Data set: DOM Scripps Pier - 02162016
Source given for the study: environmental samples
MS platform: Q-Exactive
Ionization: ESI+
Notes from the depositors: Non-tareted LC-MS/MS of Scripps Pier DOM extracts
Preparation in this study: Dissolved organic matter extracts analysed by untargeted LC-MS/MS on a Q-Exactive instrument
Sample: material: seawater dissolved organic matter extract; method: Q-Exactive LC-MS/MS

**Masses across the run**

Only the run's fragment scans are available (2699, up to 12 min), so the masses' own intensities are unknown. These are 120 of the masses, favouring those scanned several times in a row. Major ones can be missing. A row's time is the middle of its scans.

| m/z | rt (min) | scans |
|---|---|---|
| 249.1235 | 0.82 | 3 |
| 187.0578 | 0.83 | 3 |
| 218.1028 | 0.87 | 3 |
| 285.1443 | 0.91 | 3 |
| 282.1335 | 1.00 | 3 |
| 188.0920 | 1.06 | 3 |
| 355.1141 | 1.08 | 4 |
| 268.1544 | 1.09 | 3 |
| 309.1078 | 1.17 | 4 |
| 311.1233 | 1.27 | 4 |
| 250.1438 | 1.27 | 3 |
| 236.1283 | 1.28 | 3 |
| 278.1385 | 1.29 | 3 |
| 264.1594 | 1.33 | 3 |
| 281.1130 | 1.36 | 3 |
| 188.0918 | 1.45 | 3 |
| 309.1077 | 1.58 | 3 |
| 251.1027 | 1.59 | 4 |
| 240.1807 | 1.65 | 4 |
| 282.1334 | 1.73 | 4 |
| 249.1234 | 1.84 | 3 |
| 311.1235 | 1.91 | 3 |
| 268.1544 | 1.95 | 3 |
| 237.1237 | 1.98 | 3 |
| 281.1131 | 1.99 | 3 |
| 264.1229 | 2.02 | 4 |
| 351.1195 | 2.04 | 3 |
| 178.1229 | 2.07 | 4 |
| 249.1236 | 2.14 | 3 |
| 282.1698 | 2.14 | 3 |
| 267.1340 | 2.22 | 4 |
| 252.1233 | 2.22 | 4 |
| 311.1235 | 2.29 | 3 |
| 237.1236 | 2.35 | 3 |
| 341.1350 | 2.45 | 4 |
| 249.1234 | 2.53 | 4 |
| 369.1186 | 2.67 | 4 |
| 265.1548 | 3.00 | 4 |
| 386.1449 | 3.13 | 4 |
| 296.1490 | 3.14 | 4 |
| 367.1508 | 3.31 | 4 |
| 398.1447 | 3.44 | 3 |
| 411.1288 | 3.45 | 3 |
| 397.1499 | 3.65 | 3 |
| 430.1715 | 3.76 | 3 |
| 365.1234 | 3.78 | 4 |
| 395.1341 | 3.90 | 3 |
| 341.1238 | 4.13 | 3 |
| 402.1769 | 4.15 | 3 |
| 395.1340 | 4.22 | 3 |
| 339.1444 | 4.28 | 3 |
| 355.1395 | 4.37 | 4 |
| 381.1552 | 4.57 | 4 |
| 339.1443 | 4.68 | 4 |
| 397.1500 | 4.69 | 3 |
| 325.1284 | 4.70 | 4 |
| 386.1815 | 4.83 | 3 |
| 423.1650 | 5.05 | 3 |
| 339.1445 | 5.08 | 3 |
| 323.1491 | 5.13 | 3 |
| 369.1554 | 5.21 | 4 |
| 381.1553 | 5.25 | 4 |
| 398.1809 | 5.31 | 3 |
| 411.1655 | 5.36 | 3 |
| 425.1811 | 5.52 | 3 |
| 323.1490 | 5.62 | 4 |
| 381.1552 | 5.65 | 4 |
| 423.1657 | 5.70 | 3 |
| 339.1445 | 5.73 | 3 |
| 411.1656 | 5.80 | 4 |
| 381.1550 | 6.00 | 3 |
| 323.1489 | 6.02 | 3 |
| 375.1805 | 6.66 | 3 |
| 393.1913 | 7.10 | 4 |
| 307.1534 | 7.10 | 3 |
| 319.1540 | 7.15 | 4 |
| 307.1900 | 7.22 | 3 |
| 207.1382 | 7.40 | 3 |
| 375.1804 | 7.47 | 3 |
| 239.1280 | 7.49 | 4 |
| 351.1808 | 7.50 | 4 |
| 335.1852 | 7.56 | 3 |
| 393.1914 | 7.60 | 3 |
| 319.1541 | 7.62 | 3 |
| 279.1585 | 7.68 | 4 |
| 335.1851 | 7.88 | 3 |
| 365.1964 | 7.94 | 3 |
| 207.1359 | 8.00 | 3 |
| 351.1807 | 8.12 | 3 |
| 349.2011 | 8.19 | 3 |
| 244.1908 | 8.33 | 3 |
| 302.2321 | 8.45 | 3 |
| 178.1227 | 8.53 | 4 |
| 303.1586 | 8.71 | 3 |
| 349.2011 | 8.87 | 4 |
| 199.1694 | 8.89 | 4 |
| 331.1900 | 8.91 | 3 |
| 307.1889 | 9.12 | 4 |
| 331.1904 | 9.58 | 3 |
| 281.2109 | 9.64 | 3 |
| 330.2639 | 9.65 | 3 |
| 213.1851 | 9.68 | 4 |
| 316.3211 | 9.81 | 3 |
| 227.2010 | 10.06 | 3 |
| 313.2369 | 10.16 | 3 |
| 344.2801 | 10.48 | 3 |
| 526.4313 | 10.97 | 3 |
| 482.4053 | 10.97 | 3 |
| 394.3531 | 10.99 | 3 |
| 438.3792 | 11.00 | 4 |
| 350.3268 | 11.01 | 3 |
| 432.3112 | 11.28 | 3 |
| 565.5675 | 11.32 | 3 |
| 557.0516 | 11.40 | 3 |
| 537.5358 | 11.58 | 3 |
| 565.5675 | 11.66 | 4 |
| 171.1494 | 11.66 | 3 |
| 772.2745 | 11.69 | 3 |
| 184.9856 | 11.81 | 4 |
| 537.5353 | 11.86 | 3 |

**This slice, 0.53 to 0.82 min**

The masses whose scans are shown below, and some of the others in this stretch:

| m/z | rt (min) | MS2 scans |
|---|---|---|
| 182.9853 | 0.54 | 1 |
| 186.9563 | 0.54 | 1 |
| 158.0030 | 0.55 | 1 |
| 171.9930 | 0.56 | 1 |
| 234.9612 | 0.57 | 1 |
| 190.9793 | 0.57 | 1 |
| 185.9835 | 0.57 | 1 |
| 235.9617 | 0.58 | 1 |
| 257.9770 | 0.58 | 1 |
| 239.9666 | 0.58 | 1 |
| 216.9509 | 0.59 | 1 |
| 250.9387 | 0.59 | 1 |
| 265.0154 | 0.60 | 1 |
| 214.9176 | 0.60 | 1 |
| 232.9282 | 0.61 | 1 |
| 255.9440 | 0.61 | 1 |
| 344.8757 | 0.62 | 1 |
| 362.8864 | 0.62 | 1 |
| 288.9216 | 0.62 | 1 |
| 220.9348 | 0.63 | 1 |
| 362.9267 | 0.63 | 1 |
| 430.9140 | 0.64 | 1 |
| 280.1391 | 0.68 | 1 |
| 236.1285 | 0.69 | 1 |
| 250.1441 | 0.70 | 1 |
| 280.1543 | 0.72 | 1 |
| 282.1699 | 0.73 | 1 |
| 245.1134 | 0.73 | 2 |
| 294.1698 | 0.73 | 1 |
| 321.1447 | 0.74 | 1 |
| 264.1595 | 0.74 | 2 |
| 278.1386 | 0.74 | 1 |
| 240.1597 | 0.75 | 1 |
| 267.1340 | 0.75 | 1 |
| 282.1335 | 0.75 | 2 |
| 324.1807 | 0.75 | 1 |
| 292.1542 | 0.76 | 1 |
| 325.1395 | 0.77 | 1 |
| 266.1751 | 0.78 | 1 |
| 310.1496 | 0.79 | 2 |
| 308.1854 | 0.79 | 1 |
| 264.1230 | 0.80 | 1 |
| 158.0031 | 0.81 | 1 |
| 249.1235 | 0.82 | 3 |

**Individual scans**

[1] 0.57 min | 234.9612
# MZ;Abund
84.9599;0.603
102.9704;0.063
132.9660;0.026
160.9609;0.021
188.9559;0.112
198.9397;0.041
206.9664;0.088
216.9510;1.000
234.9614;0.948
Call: Reads as inorganic or metal-containing ion.

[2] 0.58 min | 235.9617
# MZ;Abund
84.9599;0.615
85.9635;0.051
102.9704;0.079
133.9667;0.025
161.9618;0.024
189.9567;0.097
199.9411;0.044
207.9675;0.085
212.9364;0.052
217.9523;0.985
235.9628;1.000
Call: Reads as inorganic or metal-containing ion.

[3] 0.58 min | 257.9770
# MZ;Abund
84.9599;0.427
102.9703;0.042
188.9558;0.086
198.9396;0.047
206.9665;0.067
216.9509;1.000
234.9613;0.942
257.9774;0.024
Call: Reads as inorganic or metal-containing ion.

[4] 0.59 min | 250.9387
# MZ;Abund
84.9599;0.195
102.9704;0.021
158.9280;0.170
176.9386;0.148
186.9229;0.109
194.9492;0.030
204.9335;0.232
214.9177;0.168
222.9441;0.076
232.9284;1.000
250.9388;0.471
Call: Reads as inorganic or metal-containing ion.

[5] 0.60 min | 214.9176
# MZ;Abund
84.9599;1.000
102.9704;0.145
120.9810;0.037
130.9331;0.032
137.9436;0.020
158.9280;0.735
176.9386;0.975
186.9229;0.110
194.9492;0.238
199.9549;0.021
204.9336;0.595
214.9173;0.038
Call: Reads as inorganic or metal-containing ion.

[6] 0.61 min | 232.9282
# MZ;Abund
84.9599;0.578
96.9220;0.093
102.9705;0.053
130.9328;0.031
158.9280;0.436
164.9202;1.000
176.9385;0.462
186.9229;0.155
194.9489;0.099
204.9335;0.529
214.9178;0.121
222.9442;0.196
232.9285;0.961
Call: Reads as inorganic or metal-containing ion.

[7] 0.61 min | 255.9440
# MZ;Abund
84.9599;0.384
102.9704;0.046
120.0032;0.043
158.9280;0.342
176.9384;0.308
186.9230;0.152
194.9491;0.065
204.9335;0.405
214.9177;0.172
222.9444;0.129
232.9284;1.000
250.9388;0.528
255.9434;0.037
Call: Reads as inorganic or metal-containing ion.

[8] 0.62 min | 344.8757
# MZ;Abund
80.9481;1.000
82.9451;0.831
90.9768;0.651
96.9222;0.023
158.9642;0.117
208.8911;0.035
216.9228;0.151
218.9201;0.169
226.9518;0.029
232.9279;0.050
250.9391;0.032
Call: Reads as inorganic or metal-containing ion.

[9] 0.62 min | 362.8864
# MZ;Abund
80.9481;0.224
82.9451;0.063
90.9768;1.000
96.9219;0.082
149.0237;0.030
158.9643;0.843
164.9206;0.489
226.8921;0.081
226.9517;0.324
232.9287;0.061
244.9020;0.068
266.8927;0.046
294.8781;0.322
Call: Reads as inorganic or metal-containing ion.

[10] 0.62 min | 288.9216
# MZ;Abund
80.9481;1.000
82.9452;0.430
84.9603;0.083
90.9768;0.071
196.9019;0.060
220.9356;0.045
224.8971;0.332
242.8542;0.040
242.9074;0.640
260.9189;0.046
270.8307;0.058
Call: Reads as inorganic or metal-containing ion.

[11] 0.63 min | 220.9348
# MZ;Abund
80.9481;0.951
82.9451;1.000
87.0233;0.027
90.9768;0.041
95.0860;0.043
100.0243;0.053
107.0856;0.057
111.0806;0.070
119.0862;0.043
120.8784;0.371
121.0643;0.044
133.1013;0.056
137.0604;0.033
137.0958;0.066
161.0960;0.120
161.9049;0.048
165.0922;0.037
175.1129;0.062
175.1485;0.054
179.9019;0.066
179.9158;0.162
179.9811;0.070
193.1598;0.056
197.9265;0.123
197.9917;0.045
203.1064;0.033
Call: Reads as inorganic or metal-containing ion.

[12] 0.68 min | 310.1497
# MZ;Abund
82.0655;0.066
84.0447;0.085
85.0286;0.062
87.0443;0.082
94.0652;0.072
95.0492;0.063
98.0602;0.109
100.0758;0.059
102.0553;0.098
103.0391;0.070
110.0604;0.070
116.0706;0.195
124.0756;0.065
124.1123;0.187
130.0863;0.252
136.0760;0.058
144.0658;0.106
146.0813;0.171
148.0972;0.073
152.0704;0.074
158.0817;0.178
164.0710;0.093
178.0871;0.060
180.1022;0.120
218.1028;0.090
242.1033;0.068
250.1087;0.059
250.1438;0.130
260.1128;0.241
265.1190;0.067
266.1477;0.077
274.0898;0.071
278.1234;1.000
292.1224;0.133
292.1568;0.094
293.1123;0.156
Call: Best ion formula, uncertain: C12H24NO8+.
Annotated peaks:
  m/z 82.0655 C5H8N+
  m/z 84.0447 C4H6NO+
  m/z 85.0286 C4H5O2+
  m/z 87.0443 C4H7O2+
  m/z 94.0652 C6H8N+
  m/z 95.0492 C6H7O+
  m/z 98.0602 C5H8NO+
  m/z 100.0758 C5H10NO+
  m/z 102.0553 C4H8NO2+
  m/z 103.0391 C4H7O3+
  m/z 110.0604 C6H8NO+
  m/z 116.0706 C5H10NO2+
  m/z 124.0756 C7H10NO+
  m/z 124.1123 C8H14N+
  m/z 130.0863 C6H12NO2+
  m/z 136.0760 C8H10NO+
  m/z 144.0658 C6H10NO3+
  m/z 146.0813 C6H12NO3+
  m/z 148.0972 C6H14NO3+
  m/z 152.0704 C8H10NO2+
  m/z 158.0817 C7H12NO3+
  m/z 164.0710 C9H10NO2+
  m/z 178.0871 C10H12NO2+
  m/z 180.1022 C10H14NO2+
  m/z 218.1028 C9H16NO5+ loss of C3H8O3
  m/z 242.1033 C11H16NO5+
  m/z 260.1128 C11H18NO6+
  m/z 278.1234 C11H20NO7+ loss of CH4O

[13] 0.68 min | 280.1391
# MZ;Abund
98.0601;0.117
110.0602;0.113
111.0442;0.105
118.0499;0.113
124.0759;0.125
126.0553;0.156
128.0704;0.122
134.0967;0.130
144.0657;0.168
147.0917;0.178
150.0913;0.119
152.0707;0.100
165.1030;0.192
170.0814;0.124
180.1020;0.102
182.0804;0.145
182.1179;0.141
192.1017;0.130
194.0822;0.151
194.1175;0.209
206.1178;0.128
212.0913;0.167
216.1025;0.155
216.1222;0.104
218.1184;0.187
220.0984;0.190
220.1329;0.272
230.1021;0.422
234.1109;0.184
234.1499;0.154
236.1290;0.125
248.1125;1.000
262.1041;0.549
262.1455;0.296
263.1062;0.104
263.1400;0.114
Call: Best ion formula, uncertain: C11H22NO7+.
Annotated peaks:
  m/z 98.0601 C5H8NO+
  m/z 110.0602 C6H8NO+
  m/z 111.0442 C6H7O2+
  m/z 118.0499 C4H8NO3+
  m/z 124.0759 C7H10NO+
  m/z 126.0553 C6H8NO2+
  m/z 128.0704 C6H10NO2+
  m/z 134.0967 C9H12N+
  m/z 144.0657 C6H10NO3+
  m/z 150.0913 C9H12NO+
  m/z 152.0707 C8H10NO2+
  m/z 170.0814 C8H12NO3+
  m/z 180.1020 C10H14NO2+
  m/z 182.1179 C10H16NO2+
  m/z 194.0822 C10H12NO3+
  m/z 212.0913 C10H14NO4+
  m/z 230.1021 C10H16NO5+
  m/z 248.1125 C10H18NO6+ loss of CH4O

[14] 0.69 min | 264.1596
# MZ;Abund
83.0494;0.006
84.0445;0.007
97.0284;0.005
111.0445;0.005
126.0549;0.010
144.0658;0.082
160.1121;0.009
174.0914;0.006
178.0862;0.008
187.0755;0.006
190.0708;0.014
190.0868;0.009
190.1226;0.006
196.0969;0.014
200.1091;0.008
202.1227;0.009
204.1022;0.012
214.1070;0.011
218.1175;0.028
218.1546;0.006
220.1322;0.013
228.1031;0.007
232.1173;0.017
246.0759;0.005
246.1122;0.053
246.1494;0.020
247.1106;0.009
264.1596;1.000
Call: Best ion formula, uncertain: C15H22NO3+.
Annotated peaks:
  m/z 83.0494 C5H7O+
  m/z 84.0445 C4H6NO+
  m/z 97.0284 C5H5O2+
  m/z 111.0445 C6H7O2+
  m/z 126.0549 C6H8NO2+
  m/z 144.0658 C6H10NO3+
  m/z 160.1121 C11H14N+
  m/z 174.0914 C11H12NO+ loss of C4H10O2
  m/z 178.0862 C10H12NO2+ loss of C5H10O
  m/z 187.0755 C12H11O2+
  m/z 190.0868 C11H12NO2+ loss of C4H10O
  m/z 190.1226 C12H16NO+ loss of C3H6O2
  m/z 196.0969 C10H14NO3+ loss of C5H8
  m/z 202.1227 C13H16NO+ loss of C2H6O2
  m/z 204.1022 C12H14NO2+ loss of C3H8O
  m/z 218.1175 C13H16NO2+ loss of C2H6O
  m/z 218.1546 C14H20NO+ loss of CH2O2
  m/z 246.1494 C15H20NO2+ loss of H2O
  m/z 264.1596 C15H22NO3+ (precursor)

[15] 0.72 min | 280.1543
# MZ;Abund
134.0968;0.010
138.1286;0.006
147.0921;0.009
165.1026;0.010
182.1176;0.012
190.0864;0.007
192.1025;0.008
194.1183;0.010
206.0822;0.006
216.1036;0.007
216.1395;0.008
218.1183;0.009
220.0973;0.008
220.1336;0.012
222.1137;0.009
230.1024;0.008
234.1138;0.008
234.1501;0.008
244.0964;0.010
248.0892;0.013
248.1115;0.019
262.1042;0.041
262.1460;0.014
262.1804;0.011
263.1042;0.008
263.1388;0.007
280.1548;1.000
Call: Best ion formula, uncertain: C15H22NO4+.

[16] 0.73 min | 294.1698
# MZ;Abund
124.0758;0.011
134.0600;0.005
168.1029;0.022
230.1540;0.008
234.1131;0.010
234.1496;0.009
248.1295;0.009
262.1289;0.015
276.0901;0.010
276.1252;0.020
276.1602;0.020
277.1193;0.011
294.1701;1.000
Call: Best ion formula, uncertain: C16H24NO4+.
Annotated peaks:
  m/z 124.0758 C7H10NO+
  m/z 134.0600 C8H8NO+
  m/z 168.1029 C9H14NO2+
  m/z 230.1540 C15H20NO+ loss of CH2O2 + H2O
  m/z 234.1131 C13H16NO3+ loss of C3H8O
  m/z 234.1496 C14H20NO2+ loss of C2H4O2
  m/z 248.1295 C14H18NO3+ loss of C2H6O
  m/z 276.1602 C16H22NO3+ loss of H2O
  m/z 294.1701 C16H24NO4+ (precursor)

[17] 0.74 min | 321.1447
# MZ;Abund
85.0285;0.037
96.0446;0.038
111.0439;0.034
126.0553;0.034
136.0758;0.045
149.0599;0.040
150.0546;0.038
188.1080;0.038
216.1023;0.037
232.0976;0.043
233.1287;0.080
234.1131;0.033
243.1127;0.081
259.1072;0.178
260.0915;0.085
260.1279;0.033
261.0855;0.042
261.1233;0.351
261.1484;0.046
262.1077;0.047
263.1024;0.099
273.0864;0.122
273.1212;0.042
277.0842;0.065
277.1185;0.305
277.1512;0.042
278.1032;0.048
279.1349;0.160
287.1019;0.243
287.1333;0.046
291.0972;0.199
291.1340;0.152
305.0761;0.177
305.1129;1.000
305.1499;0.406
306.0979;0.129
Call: Best ion formula, uncertain: C16H21N2O5+. The call may need more than this one scan.
Annotated peaks:
  m/z 136.0758 C8H10NO+
  m/z 232.0976 C13H14NO3+ loss of C3H7NO2
  m/z 233.1287 C13H17N2O2+ loss of C3H4O3
  m/z 243.1127 C14H15N2O2+ loss of C2H6O3
  m/z 259.1072 C14H15N2O3+ loss of C2H6O2
  m/z 260.0915 C14H14NO4+ loss of C2H7NO
  m/z 261.1233 C14H17N2O3+ loss of C2H4O2
  m/z 262.1077 C14H16NO4+ loss of C2H5NO
  m/z 263.1024 C13H15N2O4+ loss of C3H6O
  m/z 273.0864 C14H13N2O4+
  m/z 277.1185 C14H17N2O4+ loss of C2H4O
  m/z 278.1032 C14H16NO5+ loss of C2H5N
  m/z 279.1349 C14H19N2O4+ loss of C2H2O
  m/z 291.0972 C14H15N2O5+ loss of C2H6
  m/z 291.1340 C15H19N2O4+ loss of CH2O
  m/z 305.1129 C15H17N2O5+ loss of CH4

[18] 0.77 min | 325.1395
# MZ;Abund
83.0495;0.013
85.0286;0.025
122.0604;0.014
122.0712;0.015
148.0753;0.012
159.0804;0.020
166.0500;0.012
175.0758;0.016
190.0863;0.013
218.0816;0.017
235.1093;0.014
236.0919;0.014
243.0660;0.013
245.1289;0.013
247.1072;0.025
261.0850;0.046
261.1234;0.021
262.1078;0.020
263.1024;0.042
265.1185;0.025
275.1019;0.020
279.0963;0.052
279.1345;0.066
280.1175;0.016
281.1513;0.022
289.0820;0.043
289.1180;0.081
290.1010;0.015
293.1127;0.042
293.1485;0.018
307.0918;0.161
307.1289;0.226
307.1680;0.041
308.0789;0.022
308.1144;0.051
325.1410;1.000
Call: C15H21N2O6+; most likely C15H20N2O6 as [M+H]+. No structure assigned.
Annotated peaks:
  m/z 83.0495 C5H7O+
  m/z 85.0286 C4H5O2+
  m/z 122.0604 C7H8NO+
  m/z 148.0753 C9H10NO+
  m/z 159.0804 C11H11O+
  m/z 166.0500 C8H8NO3+
  m/z 175.0758 C11H11O2+
  m/z 190.0863 C11H12NO2+
  m/z 218.0816 C12H12NO3+
  m/z 236.0919 C12H14NO4+ loss of C3H7NO2
  m/z 243.0660 C14H11O4+
  m/z 245.1289 C14H17N2O2+ loss of CH4O4
  m/z 247.1072 C13H15N2O3+ loss of C2H6O3
  m/z 261.1234 C14H17N2O3+ loss of CH2O2 + H2O
  m/z 262.1078 C14H16NO4+ loss of CH5NO2
  m/z 263.1024 C13H15N2O4+ loss of C2H6O2
  m/z 265.1185 C13H17N2O4+ loss of C2H4O2
  m/z 279.1345 C14H19N2O4+ loss of CH2O2
  m/z 280.1175 C14H18NO5+ loss of CH3NO
  m/z 289.1180 C15H17N2O4+ loss of 2 H2O
  m/z 293.1127 C14H17N2O5+ loss of CH4O
  m/z 307.1289 C15H19N2O5+ loss of H2O
  m/z 308.1144 C15H18NO6+ loss of NH3
  m/z 325.1410 C15H21N2O6+ (precursor)

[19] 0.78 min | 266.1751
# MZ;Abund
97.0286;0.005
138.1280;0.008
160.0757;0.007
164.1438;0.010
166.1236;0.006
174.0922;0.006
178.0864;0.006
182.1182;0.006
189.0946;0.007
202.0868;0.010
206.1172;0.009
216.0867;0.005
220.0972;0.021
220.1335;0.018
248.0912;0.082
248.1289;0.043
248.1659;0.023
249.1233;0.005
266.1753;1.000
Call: The ion is C15H24NO3+. A better scan would help confirm this.

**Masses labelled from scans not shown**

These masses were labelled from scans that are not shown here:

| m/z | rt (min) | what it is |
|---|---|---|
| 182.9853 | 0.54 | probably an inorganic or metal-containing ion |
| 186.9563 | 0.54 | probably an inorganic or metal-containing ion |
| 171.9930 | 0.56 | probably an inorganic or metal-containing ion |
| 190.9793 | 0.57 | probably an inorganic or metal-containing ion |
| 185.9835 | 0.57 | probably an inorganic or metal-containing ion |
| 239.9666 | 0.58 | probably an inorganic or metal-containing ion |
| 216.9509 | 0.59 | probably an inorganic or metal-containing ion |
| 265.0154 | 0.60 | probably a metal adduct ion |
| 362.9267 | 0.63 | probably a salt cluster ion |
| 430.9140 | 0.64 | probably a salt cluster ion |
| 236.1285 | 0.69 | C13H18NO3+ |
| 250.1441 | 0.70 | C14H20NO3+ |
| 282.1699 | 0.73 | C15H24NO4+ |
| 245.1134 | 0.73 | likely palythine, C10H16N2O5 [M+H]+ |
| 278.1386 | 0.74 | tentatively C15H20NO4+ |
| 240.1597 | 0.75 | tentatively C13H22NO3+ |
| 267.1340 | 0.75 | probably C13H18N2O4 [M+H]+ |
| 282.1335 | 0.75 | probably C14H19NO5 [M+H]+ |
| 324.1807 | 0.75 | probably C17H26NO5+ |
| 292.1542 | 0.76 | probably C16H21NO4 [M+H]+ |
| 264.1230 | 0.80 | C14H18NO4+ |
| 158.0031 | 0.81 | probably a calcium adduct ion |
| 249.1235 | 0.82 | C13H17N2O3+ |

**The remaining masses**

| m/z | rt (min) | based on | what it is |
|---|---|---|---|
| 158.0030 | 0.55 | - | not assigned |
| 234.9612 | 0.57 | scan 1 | probably an inorganic or metal-containing ion |
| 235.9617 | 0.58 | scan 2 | probably an inorganic or metal-containing ion |
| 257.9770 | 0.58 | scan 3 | probably an inorganic or metal-containing ion |
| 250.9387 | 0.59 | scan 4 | probably an inorganic or metal-containing ion |
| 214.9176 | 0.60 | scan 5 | probably an inorganic or metal-containing ion |
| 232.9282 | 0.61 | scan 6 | probably an inorganic or metal-containing ion |
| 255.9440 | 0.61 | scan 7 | probably an inorganic or metal-containing ion |
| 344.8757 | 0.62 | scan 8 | probably an inorganic or metal-containing ion |
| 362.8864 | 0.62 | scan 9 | probably an inorganic or metal-containing ion |
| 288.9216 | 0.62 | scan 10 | probably an inorganic or metal-containing ion |
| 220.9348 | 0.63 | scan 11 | probably an inorganic or metal-containing ion |
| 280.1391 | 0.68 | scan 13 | tentatively C11H22NO7+ |
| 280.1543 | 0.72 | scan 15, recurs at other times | tentatively C15H22NO4+ (perhaps background, or a peak's tail) |
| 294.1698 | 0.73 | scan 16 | tentatively C16H24NO4+ |
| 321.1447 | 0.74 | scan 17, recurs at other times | tentatively C16H21N2O5+ (perhaps background, or a peak's tail) |
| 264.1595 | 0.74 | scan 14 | tentatively C15H22NO3+ |
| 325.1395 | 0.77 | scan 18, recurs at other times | probably C15H20N2O6 [M+H]+ (perhaps background, or a peak's tail) |
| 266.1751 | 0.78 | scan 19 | probably C15H24NO3+ |
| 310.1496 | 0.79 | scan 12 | tentatively C12H24NO8+ |
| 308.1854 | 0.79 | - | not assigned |